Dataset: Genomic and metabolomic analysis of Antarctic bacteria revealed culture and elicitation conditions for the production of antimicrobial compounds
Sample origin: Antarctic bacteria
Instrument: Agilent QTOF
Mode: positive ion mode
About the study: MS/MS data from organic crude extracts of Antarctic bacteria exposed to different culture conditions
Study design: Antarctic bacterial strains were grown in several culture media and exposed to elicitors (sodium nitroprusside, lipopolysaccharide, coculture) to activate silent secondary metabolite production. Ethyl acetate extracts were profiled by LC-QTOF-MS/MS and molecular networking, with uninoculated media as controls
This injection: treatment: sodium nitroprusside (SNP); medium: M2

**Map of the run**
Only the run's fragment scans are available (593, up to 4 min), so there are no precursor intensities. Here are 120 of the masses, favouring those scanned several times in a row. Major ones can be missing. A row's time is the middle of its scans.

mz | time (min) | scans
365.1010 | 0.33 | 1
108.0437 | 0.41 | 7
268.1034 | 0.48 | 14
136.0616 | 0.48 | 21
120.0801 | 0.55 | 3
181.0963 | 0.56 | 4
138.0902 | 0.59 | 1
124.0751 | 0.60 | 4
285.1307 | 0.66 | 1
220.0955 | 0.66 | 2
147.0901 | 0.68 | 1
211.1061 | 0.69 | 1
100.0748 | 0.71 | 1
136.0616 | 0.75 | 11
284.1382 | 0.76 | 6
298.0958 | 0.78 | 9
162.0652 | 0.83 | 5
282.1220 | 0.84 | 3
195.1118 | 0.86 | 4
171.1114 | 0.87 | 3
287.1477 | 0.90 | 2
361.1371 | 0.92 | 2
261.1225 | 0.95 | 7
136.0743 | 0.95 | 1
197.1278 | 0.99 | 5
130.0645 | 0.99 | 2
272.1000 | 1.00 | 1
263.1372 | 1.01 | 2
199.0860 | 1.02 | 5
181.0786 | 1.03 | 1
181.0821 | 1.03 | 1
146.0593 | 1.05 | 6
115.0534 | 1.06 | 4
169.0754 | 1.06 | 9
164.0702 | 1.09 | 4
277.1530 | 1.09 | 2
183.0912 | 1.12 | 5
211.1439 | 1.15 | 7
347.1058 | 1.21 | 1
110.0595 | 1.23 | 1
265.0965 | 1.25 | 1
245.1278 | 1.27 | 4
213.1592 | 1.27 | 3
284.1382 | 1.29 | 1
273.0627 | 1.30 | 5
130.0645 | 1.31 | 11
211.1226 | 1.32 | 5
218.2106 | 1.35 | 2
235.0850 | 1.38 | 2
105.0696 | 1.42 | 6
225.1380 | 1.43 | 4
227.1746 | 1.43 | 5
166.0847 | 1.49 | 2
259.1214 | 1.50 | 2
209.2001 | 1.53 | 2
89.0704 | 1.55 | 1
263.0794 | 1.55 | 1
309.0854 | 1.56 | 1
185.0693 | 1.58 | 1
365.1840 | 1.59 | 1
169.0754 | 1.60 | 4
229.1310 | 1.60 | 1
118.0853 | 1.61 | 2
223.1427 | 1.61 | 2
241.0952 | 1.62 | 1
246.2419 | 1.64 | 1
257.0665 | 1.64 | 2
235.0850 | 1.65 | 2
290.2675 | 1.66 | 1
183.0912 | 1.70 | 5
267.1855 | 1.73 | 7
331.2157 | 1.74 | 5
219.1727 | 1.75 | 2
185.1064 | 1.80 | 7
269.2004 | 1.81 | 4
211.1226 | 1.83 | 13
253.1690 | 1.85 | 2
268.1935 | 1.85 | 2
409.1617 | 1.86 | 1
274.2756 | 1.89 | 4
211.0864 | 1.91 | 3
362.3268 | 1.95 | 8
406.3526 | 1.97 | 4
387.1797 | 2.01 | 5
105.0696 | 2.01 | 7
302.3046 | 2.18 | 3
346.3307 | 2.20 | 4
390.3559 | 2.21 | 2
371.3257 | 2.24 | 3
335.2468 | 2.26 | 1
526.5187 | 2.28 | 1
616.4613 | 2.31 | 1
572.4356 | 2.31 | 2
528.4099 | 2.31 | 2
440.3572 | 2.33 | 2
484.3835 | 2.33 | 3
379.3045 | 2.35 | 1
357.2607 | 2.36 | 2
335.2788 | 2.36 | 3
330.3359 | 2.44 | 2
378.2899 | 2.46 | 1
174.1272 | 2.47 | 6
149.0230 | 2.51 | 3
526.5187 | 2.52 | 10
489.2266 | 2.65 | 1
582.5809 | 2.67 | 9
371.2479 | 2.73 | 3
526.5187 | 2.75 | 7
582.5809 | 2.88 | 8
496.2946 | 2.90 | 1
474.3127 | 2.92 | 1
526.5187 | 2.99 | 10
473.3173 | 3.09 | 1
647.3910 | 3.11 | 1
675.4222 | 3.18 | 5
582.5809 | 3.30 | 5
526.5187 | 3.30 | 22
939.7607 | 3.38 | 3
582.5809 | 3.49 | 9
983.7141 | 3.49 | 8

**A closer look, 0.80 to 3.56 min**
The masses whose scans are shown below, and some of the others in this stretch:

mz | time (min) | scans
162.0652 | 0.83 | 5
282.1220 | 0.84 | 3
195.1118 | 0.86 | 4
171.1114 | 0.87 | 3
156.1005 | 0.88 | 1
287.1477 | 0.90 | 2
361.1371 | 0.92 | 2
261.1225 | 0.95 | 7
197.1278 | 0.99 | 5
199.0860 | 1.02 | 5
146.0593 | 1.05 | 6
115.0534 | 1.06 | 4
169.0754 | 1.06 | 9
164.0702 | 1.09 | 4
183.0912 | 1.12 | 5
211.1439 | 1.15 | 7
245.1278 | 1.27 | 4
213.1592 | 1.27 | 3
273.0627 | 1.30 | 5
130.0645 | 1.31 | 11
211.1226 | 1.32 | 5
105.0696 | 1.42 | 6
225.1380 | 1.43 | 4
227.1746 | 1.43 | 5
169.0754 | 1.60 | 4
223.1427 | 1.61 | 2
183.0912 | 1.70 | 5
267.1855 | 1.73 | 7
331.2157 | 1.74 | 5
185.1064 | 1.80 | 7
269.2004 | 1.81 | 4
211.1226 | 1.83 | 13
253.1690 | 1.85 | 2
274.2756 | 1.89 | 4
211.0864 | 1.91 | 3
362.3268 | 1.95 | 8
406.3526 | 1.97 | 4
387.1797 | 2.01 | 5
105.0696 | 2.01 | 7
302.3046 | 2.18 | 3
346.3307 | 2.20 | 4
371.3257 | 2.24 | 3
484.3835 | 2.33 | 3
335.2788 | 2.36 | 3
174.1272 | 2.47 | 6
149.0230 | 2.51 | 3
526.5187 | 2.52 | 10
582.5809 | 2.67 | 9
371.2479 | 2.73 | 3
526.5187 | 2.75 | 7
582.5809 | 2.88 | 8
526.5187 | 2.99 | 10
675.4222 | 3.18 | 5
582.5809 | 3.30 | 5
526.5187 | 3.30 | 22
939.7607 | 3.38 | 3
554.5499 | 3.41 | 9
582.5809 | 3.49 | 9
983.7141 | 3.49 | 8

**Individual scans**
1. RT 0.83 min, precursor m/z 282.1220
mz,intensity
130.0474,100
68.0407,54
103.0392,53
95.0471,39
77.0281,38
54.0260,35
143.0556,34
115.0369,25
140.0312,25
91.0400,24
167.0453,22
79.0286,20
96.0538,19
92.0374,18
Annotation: Ion formula probably C16H16N3O2+. This scan alone may not settle the call. Much of the strong signal is not assigned to this ion.

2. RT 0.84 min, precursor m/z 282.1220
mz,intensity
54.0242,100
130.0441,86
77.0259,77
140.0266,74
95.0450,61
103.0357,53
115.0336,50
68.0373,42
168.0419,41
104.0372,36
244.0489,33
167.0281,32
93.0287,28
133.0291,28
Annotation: Ion formula probably C16H16N3O2+. This scan alone may not settle the call. Much of the strong signal is not assigned to this ion.

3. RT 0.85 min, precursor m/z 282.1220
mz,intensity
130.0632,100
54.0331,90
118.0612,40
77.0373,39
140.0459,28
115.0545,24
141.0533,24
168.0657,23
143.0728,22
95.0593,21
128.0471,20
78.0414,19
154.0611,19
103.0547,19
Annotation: Ion formula probably C16H16N3O2+. This scan alone may not settle the call. Estimated probability 0.73.
Peak formulas, by exact mass:
  54.0331: C3H4N+
  77.0373: C6H5+
  95.0593: C5H7N2+
  103.0547: C8H7+
  115.0545: C9H7+
  118.0612: C3H8N3O2+
  130.0632: C9H8N+
  140.0459: C5H6N3O2+
  154.0611: C6H8N3O2+

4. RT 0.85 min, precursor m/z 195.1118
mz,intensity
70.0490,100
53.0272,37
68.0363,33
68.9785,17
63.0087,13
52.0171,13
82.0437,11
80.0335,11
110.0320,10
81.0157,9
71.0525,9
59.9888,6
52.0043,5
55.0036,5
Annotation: Ion formula probably C10H15N2O2+. Much of the strong signal is not assigned to this ion.

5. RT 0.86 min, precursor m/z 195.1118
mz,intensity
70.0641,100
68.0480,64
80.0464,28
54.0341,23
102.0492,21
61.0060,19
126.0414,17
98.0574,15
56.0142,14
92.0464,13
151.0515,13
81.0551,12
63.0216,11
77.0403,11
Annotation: Ion formula probably C10H15N2O2+. Estimated probability 0.64.
Peak formulas, by exact mass:
  54.0341: C3H4N+
  56.0142: C2H2NO+
  63.0216: C5H3+
  68.0480: C4H6N+
  70.0641: C4H8N+
Candidates for C10H14N2O2 [M+H]+, with the chance of each:
  O=C1C2CCCN2C(=O)C2CCCN12 0.17
  none of these 0.83

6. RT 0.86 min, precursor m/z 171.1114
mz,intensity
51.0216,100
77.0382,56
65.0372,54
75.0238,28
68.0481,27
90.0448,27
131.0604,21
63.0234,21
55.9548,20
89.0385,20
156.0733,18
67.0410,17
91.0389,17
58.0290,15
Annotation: The ion is C8H15N2O2+. This scan alone may not settle the call. Estimated probability 0.94.
Peak formulas, by exact mass:
  51.0216: C4H3+
  58.0290: C2H4NO+
  63.0234: C5H3+
  65.0372: C5H5+
  68.0481: C4H6N+
  77.0382: C6H5+
  89.0385: C7H5+

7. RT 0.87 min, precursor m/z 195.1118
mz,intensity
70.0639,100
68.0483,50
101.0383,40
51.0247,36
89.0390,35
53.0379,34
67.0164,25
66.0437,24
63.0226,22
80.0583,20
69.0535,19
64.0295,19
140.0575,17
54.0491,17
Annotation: Tentatively O=C1C2CCCN2C(=O)C2CCCN12 or a related isomer (C10H14N2O2, [M+H]+). This scan alone may not settle the call. Estimated probability 0.57.
Peak formulas, by exact mass:
  53.0379: C4H5+
  63.0226: C5H3+
  67.0164: C4H3O+
  68.0483: C4H6N+
  70.0639: C4H8N+
  89.0390: C7H5+
  101.0383: C8H5+

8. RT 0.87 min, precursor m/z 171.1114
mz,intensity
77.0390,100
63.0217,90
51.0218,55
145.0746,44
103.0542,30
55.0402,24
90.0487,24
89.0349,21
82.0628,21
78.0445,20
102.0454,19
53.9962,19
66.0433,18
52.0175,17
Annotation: The ion is C8H15N2O2+. This scan alone may not settle the call. Estimated probability 0.94.
Peak formulas, by exact mass:
  51.0218: C4H3+
  52.0175: C3H2N+
  53.9962: C2NO+
  63.0217: C5H3+
  77.0390: C6H5+
  89.0349: C2H5N2O2+ loss of C6H10

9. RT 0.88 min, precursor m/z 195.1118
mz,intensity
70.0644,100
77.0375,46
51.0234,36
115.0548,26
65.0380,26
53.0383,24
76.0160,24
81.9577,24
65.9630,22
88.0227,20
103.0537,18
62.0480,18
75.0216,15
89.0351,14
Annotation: Tentatively O=C1C2CCCN2C(=O)C2CCCN12 or a related isomer (C10H14N2O2, [M+H]+). This scan alone may not settle the call. Estimated probability 0.57.
Peak formulas, by exact mass:
  51.0234: C4H3+
  53.0383: C4H5+
  65.0380: C5H5+
  70.0644: C4H8N+
  77.0375: C6H5+
  89.0351: C2H5N2O2+
  103.0537: C8H7+ loss of C2H8N2O2
  115.0548: C9H7+

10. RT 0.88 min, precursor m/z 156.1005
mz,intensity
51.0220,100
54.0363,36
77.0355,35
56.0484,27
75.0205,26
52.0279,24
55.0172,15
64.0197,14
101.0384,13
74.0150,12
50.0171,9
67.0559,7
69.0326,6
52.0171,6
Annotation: C8H14NO2+; most likely C8H13NO2 as [M+H]+. No structure assigned. Estimated probability 0.71.
Peak formulas, by exact mass:
  51.0220: C4H3+
  52.0171: C3H2N+
  55.0172: C3H3O+
  56.0484: C3H6N+
  69.0326: C4H5O+ loss of C4H9NO

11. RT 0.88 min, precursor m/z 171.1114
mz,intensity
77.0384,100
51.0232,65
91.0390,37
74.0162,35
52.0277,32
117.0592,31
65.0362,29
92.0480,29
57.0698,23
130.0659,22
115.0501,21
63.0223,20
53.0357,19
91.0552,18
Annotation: C8H15N2O2+; most likely C8H14N2O2 as [M+H]+. No structure assigned. Estimated probability 0.76.
Peak formulas, by exact mass:
  51.0232: C4H3+
  57.0698: C4H9+
  63.0223: C5H3+
  77.0384: C6H5+
  91.0552: C7H7+
  92.0480: C6H6N+
  115.0501: C4H7N2O2+ loss of C4H8

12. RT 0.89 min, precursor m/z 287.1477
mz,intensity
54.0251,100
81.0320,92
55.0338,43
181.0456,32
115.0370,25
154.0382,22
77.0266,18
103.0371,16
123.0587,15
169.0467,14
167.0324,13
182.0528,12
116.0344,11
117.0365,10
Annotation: Low-mass fragments fit 103.0371 C4H7O3+. No confident formula. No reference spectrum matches.

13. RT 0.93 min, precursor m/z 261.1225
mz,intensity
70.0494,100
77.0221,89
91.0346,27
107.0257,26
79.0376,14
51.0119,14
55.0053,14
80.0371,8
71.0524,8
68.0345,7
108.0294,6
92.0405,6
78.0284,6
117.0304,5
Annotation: The ion is C14H17N2O3+. This scan alone may not settle the call.

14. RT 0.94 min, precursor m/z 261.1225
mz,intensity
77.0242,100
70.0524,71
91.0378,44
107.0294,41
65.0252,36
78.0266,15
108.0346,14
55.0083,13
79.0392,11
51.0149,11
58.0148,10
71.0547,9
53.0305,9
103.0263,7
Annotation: Likely cyclo(tyrosyl-prolyl), O=C1NC(Cc2ccc(O)cc2)C(=O)N2CCCC12 or a close isomer (C14H16N2O3, [M+H]+). Estimated probability 0.86. Likely class: Carboxylic acids and derivatives. This scan alone may not settle the call.
Peak formulas, by exact mass:
  77.0242: C2H5O3+
  79.0392: C2H7O3+
  91.0378: C3H7O3+

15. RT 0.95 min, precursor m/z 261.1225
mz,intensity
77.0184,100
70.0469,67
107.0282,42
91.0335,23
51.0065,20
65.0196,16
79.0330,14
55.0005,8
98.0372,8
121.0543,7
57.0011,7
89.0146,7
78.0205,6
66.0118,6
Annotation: The ion is C14H17N2O3+. This scan alone may not settle the call. Much of the strong signal is not assigned to this ion.

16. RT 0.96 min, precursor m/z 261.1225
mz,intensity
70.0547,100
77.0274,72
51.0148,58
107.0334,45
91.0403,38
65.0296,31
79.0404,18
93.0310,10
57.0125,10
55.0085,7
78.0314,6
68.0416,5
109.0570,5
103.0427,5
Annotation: The ion is C14H17N2O3+. This scan alone may not settle the call. Much of the strong signal is not assigned to this ion.

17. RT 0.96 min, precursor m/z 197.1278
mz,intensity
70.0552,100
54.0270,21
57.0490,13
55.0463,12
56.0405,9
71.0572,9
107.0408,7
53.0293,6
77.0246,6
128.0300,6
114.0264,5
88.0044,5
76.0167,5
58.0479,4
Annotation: Ion formula probably C10H17N2O2+. This scan alone may not settle the call. Much of the strong signal is not assigned to this ion.

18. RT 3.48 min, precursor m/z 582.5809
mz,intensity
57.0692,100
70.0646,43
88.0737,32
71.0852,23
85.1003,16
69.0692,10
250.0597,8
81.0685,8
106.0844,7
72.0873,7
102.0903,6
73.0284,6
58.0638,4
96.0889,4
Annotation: Low-mass fragments fit 106.0844 C4H12NO2+, 85.1003 C6H13+, 73.0284 C3H5O2+, 71.0852 C5H11+, 70.0646 C4H8N+, 69.0692 C5H9+, 57.0692 C4H9+. Commonly read as 70.0646 (proline immonium), though other structures fit. No confident formula. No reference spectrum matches.

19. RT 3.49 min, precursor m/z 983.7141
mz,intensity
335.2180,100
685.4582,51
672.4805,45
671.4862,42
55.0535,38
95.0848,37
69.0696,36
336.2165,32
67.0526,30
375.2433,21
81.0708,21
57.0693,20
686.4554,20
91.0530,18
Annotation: C57H100NaO11+; most likely C57H100O11 as [M+Na]+. No structure assigned. Estimated probability 0.93.
Peak formulas, by exact mass:
  55.0535: C4H7+
  57.0693: C4H9+
  69.0696: C5H9+
  81.0708: C6H9+
  95.0848: C7H11+

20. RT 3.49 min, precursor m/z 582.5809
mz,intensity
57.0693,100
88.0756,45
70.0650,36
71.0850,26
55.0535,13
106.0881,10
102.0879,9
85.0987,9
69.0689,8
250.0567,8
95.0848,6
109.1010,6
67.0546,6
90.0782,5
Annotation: Formula candidates: C37H76NO3+, score 0.74. If right, neutral C37H75NO3, [M+H]+. Assuming C37H76NO3+: fragment formulas: 109.1010 C8H13+, 95.0848 C7H11+, 88.0756 C4H10NO+, 71.0850 C5H11+, 70.0650 C4H8N+, 69.0689 C5H9+, 67.0546 C5H7+, 57.0693 C4H9+, 55.0535 C4H7+. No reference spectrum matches.

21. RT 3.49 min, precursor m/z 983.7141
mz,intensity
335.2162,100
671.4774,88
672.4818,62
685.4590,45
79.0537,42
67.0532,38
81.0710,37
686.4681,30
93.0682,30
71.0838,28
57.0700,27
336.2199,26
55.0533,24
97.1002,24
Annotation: C57H100NaO11+; most likely C57H100O11 as [M+Na]+. No structure assigned. Estimated probability 0.93. Likely class: Glycerolipids.
Peak formulas, by exact mass:
  55.0533: C4H7+
  57.0700: C4H9+
  71.0838: C5H11+
  79.0537: C6H7+
  81.0710: C6H9+
  97.1002: C7H13+
  335.2162: C18H32NaO4+

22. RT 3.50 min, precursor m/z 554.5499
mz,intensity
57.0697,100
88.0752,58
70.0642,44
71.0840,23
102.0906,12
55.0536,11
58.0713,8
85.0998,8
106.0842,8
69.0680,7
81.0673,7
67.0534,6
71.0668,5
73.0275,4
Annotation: Ion formula probably C35H72NO3+. Estimated probability 0.88.
Peak formulas, by exact mass:
  55.0536: C4H7+
  57.0697: C4H9+
  67.0534: C5H7+
  69.0680: C5H9+
  71.0840: C5H11+
  85.0998: C6H13+

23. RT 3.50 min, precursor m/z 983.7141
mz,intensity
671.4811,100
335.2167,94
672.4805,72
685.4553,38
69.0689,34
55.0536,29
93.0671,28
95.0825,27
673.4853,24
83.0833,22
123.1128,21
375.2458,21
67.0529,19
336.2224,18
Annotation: C57H100NaO11+; most likely C57H100O11 as [M+Na]+. No structure assigned. Estimated probability 0.94. Likely class: Glycerolipids.
Peak formulas, by exact mass:
  55.0536: C4H7+
  69.0689: C5H9+
  335.2167: C18H32NaO4+
  375.2458: C21H36NaO4+
  685.4553: C37H65O11+

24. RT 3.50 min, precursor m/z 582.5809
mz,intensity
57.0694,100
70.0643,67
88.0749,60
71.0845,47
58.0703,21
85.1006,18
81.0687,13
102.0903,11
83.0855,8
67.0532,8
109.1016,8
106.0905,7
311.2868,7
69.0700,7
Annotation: Formula candidates: C37H76NO3+, score 0.81. If right, neutral C37H75NO3, [M+H]+. Assuming C37H76NO3+: fragment formulas: 109.1016 C8H13+, 102.0903 C5H12NO+, 88.0749 C4H10NO+, 85.1006 C6H13+, 83.0855 C6H11+, 81.0687 C6H9+, 71.0845 C5H11+, 70.0643 C4H8N+, 69.0700 C5H9+, 67.0532 C5H7+, 57.0694 C4H9+. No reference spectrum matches.

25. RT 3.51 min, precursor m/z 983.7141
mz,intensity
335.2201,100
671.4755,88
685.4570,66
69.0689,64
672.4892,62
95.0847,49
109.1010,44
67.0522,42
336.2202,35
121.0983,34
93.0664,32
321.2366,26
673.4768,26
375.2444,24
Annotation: C57H100NaO11+; most likely C57H100O11 as [M+Na]+. No structure assigned. Estimated probability 0.91.
Peak formulas, by exact mass:
  69.0689: C5H9+
  95.0847: C7H11+
  109.1010: C8H13+
  321.2366: C18H34NaO3+
  671.4755: C37H67O10+
  685.4570: C39H66NaO8+

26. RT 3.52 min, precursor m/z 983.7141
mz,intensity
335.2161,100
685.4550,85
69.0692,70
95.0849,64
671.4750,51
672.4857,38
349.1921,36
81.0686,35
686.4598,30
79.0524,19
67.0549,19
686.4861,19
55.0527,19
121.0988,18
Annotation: Ion formula probably C57H100NaO11+.
Peak formulas, by exact mass:
  55.0527: C4H7+
  67.0549: C5H7+
  69.0692: C5H9+
  95.0849: C7H11+
  335.2161: C18H32NaO4+
  685.4550: C37H65O11+

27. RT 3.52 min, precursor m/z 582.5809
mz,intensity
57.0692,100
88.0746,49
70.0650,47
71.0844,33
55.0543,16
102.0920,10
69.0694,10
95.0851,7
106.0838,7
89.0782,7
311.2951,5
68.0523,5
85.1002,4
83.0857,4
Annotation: Formula candidates: C37H76NO3+, score 0.80. If right, neutral C37H75NO3, [M+H]+. Assuming C37H76NO3+: assigned ions: 311.2951 C20H39O2+, 102.0920 C5H12NO+, 95.0851 C7H11+, 88.0746 C4H10NO+, 85.1002 C6H13+, 83.0857 C6H11+, 71.0844 C5H11+, 70.0650 C4H8N+, 69.0694 C5H9+, 57.0692 C4H9+, 55.0543 C4H7+. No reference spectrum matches.

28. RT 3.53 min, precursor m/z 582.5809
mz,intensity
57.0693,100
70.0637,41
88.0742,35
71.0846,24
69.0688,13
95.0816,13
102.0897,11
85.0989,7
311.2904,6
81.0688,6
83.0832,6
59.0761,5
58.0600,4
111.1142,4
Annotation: Formula candidates: C37H76NO3+, score 0.76. If right, neutral C37H75NO3, [M+H]+. Assuming C37H76NO3+: fragments: 311.2904 C20H39O2+, 102.0897 C5H12NO+, 88.0742 C4H10NO+, 81.0688 C6H9+, 71.0846 C5H11+, 70.0637 C4H8N+, 69.0688 C5H9+, 57.0693 C4H9+. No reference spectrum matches.

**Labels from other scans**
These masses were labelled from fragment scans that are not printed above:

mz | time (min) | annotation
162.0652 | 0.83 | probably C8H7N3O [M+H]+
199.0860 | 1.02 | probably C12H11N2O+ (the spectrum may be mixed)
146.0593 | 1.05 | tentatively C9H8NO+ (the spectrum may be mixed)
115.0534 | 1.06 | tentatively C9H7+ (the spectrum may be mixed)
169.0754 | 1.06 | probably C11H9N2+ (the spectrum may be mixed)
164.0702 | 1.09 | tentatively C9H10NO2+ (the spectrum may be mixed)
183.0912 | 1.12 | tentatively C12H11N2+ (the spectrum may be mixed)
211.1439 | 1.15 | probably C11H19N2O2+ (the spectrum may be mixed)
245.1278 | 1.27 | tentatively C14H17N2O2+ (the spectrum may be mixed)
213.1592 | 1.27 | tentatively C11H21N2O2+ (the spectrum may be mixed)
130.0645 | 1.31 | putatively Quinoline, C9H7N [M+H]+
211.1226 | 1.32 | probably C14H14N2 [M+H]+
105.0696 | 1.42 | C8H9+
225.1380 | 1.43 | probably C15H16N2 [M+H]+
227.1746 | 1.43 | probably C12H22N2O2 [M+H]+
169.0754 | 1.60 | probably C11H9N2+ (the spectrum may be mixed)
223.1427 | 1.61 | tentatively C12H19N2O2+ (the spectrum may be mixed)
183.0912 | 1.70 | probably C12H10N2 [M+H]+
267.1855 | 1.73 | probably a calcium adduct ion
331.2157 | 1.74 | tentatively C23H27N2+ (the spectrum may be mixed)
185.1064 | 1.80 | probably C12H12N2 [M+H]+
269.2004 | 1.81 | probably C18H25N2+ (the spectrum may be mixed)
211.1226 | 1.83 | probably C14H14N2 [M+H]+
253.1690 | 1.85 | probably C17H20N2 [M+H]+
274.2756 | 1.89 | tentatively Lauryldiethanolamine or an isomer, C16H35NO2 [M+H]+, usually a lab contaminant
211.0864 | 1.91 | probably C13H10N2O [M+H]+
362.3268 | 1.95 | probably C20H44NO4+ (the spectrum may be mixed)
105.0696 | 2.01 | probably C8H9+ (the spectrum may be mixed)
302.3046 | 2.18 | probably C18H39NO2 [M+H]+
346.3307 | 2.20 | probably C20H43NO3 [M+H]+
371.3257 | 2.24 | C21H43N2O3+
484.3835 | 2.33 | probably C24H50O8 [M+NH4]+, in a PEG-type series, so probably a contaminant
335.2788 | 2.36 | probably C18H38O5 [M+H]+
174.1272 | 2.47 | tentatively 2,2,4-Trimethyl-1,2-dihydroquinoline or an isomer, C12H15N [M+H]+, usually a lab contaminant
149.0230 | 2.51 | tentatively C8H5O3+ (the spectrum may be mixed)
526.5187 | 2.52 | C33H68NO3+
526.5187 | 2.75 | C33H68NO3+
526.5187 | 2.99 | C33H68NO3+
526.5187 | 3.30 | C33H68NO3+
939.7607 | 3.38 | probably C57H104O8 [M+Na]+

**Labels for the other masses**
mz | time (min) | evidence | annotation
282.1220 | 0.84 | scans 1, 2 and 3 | tentatively C16H16N3O2+ (the spectrum may be mixed)
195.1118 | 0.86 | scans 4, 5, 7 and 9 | tentatively O=C1C2CCCN2C(=O)C2CCCN12 or an isomer, C10H14N2O2 [M+H]+
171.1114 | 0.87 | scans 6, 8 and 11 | probably C8H14N2O2 [M+H]+
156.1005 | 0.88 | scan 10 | probably C8H13NO2 [M+H]+
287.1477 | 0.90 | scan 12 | unassigned
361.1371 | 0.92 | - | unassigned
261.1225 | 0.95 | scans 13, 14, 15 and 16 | likely cyclo(tyrosyl-prolyl) or an isomer, C14H16N2O3 [M+H]+
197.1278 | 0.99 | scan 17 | tentatively C10H17N2O2+ (the spectrum may be mixed)
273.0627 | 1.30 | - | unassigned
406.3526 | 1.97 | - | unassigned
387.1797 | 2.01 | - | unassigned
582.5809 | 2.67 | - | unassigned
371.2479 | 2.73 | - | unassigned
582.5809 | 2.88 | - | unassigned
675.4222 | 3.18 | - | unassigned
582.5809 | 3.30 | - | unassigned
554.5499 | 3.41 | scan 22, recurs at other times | tentatively C35H72NO3+ (perhaps background, or a peak's tail)
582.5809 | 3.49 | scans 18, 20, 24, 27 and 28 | unassigned
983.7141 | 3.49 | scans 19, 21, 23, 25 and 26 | probably C57H100O11 [M+Na]+